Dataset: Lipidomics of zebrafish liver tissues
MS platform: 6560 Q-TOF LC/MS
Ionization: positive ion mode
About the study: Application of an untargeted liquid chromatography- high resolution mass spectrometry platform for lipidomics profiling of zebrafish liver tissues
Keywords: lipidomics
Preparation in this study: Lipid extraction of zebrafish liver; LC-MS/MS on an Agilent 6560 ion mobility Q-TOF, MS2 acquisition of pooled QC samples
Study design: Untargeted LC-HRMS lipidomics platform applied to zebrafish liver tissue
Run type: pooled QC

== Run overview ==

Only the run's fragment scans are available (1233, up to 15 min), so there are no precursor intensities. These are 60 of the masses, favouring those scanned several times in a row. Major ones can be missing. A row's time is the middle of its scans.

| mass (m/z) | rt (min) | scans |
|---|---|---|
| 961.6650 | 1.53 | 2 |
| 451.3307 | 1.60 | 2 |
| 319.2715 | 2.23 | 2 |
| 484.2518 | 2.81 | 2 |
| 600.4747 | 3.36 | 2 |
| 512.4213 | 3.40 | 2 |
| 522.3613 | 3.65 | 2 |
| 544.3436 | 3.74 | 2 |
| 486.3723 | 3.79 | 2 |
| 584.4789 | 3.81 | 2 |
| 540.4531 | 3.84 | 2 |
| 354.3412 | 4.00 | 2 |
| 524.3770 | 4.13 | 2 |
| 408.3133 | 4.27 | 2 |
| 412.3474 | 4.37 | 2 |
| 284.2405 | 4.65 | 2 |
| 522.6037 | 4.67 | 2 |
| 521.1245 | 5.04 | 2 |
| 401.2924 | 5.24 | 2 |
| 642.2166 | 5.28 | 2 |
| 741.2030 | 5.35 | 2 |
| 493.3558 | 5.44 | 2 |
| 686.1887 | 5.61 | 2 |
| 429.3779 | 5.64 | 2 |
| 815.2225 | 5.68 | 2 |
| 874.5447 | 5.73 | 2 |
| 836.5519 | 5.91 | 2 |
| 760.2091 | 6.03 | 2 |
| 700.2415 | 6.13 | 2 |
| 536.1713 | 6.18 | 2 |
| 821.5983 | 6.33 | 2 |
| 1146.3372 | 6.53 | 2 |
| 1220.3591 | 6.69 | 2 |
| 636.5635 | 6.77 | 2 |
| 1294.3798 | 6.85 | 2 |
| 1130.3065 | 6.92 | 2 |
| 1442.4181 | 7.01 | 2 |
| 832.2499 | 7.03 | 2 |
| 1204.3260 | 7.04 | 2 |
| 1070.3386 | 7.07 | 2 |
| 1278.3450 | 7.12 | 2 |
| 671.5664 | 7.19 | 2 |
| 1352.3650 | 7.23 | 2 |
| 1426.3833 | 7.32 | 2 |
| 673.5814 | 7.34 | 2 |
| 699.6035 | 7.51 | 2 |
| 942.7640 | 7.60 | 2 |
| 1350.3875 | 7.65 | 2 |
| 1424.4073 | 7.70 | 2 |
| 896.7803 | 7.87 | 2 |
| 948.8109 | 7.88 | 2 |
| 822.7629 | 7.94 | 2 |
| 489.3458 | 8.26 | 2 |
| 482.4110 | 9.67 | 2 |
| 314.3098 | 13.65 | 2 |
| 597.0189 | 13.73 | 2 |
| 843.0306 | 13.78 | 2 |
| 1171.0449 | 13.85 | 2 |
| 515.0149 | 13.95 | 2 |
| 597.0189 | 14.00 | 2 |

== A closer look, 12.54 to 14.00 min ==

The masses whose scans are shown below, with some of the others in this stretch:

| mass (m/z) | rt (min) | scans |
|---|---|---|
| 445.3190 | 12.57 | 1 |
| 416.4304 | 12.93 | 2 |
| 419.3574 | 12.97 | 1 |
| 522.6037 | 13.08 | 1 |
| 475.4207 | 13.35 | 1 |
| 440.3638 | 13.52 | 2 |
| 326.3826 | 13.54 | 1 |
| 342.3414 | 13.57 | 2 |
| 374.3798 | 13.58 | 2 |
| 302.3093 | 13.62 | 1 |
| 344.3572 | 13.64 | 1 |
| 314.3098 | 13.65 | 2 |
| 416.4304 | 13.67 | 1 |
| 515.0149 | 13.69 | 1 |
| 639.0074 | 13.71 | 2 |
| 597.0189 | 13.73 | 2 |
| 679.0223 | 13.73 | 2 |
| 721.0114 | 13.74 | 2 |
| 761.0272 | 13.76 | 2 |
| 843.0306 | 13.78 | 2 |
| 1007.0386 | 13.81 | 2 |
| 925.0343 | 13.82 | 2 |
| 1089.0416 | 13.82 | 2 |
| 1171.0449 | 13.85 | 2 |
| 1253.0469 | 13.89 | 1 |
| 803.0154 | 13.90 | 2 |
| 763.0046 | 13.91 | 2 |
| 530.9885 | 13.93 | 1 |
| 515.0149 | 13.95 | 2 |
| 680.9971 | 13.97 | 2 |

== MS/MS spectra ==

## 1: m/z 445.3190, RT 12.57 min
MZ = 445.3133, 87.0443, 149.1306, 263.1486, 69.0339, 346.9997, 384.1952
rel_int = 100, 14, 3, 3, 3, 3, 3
Small ions: 87.0443 C4H7O2+, 69.0339 C4H5O+. Tentative formulas, best first: C24H45O7+ 0.15.

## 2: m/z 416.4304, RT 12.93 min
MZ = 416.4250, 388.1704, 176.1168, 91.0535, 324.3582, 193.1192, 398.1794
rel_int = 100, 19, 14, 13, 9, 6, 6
The ion is C29H54N+. A better scan would help confirm this.

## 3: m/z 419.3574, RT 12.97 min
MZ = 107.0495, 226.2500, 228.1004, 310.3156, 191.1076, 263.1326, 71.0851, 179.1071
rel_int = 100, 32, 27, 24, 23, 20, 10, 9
Small ions: 107.0495 C7H7O+, 71.0851 C5H11+.

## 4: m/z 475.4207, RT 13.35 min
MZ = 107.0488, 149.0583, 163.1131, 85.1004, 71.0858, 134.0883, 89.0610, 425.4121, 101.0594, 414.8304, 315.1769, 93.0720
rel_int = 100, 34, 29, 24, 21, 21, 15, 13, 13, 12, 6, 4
[M+H]+ of C31H54O3; a weak lead is octadecyl 3-(3-tert-butyl-4-hydroxyphenyl)propanoate, CCCCCCCCCCCCCCCCCCOC(=O)CCc1ccc(O)c(C(C)(C)C)c1 or something close to it. Confidence 0.66. Class: Fatty Acyls. A better scan would help confirm this.
Peak formulas, by exact mass: 107.0488 = C7H7O+ | 101.0594 = C5H9O2+ | 85.1004 = C6H13+ | 71.0858 = C5H11+

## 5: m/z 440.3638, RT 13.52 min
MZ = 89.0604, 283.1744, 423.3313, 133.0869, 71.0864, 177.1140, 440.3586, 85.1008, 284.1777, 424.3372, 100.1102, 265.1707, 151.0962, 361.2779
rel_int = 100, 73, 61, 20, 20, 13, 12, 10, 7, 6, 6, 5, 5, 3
[M+NH4]+ of C22H46O7; a weak lead is CCCCCCCCCCOCCOCCOCCOCCOCCOCCO or something close to it. Confidence 0.51. Class: Organooxygen compounds.
Possible structures for C22H46O7 [M+NH4]+ (probability): 0.42 CCCCCCCCCCOCCOCCOCCOCCOCCOCCO | 0.05 CCCCCCCCC(C)OCCOCCOCCOCCOCCOCCO (in silico) | 0.05 CCCCCC(CCC)COCCOCCOCCOCCOCCOCCO | 0.48 none of these
Peak formulas, by exact mass: 440.3586 = C22H50NO7+ (precursor) | 423.3313 = C22H47O7+ (loss of NH3) | 283.1744 = C12H27O7+ | 177.1140 = C11H15NO+• | 151.0962 = C6H15O4+ | 89.0604 = C4H9O2+ | 85.1008 = C6H13+ | 71.0864 = C5H11+

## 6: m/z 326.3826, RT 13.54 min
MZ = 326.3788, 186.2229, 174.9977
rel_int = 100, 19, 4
Tentative composition C22H48N+. A better scan would help confirm this.

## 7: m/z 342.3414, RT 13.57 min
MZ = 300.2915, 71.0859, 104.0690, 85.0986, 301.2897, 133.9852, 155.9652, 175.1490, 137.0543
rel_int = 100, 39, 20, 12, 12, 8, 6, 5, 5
Tentative composition C21H44NO2+. A better scan would help confirm this.

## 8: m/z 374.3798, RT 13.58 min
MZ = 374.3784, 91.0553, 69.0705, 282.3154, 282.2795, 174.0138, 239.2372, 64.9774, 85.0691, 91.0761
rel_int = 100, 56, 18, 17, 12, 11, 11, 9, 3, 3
Tentative composition C26H48N+.

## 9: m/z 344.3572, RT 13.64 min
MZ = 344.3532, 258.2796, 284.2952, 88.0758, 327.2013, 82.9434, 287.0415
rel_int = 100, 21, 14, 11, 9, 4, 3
Tentative composition C21H46NO2+. Confidence 0.71.
Peak formulas, by exact mass: 344.3532 = C21H46NO2+ (precursor) | 284.2952 = C18H38NO+ (loss of C3H8O) | 258.2796 = C16H36NO+ (loss of C5H10O) | 88.0758 = C4H10NO+

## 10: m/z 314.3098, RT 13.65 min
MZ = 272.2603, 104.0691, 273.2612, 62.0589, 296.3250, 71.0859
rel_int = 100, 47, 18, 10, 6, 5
Tentative composition C19H40NO2+. A better scan would help confirm this.

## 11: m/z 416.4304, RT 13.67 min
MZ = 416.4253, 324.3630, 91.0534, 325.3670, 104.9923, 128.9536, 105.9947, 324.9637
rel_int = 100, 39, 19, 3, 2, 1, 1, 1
[M]+ of C29H54N; a weak lead is benzyl-icosyl-dimethylazanium, CCCCCCCCCCCCCCCCCCCC[N+](C)(C)Cc1ccccc1 or something close to it. Confidence 0.51. Class: Benzene and substituted derivatives.
Possible structures (probability): 0.41 benzyl-icosyl-dimethylazanium, CCCCCCCCCCCCCCCCCCCC[N+](C)(C)Cc1ccccc1 as [M]+ | 0.05 N-benzyldocosan-1-amine, CCCCCCCCCCCCCCCCCCCCCCNCc1ccccc1 as [M+H]+ | 0.54 none of these
Peak formulas, by exact mass: 416.4253 = C29H54N+ (precursor) | 324.3630 = C22H46N+ (loss of C7H8) | 91.0534 = C7H7+

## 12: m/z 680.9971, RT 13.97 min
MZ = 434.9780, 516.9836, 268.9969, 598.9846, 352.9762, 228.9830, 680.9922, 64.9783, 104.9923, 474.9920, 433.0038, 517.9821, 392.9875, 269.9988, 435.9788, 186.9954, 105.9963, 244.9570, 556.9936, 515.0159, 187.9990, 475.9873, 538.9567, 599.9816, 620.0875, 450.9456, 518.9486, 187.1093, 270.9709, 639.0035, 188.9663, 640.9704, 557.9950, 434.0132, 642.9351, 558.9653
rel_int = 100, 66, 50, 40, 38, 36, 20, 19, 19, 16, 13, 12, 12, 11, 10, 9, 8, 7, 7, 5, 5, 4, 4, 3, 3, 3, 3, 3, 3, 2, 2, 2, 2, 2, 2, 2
Likely inorganic or metal-containing ion. A better scan would help confirm this. Confidence 0.78.

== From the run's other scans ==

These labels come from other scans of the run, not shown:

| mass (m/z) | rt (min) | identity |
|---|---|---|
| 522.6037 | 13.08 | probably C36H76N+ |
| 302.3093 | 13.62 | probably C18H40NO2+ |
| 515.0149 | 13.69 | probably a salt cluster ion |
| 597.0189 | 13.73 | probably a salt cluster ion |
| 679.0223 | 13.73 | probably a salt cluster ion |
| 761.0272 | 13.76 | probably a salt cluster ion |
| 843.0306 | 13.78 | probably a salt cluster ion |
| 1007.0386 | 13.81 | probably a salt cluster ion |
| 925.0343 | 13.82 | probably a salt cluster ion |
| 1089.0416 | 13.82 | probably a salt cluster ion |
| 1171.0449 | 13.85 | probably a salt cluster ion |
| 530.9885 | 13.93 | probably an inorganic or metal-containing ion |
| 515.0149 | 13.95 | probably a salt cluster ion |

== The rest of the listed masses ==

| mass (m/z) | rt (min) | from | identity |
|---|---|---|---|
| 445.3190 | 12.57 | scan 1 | not assigned |
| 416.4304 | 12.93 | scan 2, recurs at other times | probably C29H54N+ (perhaps background, or a peak's tail) |
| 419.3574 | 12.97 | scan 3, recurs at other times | not assigned (perhaps background, or a peak's tail) |
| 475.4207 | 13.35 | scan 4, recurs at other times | tentatively octadecyl 3-(3-tert-butyl-4-hydroxyphenyl)propanoate or an isomer, C31H54O3 [M+H]+, usually a lab contaminant (perhaps background, or a peak's tail) |
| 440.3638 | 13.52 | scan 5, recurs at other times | tentatively CCCCCCCCCCOCCOCCOCCOCCOCCOCCO or an isomer, C22H46O7 [M+NH4]+, usually a lab contaminant (perhaps background, or a peak's tail) |
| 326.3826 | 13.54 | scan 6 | tentatively C22H48N+ |
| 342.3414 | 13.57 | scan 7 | tentatively C21H44NO2+ |
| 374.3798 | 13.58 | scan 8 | tentatively C26H48N+ |
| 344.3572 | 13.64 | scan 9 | tentatively C21H46NO2+ |
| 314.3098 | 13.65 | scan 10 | tentatively C19H40NO2+ |
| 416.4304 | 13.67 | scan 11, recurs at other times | tentatively benzyl-icosyl-dimethylazanium or an isomer, C29H54N [M]+ (perhaps background, or a peak's tail) |
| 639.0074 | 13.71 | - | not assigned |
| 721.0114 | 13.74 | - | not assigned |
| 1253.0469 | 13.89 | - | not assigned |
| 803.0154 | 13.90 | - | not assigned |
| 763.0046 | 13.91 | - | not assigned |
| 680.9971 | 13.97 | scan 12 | probably an inorganic or metal-containing ion |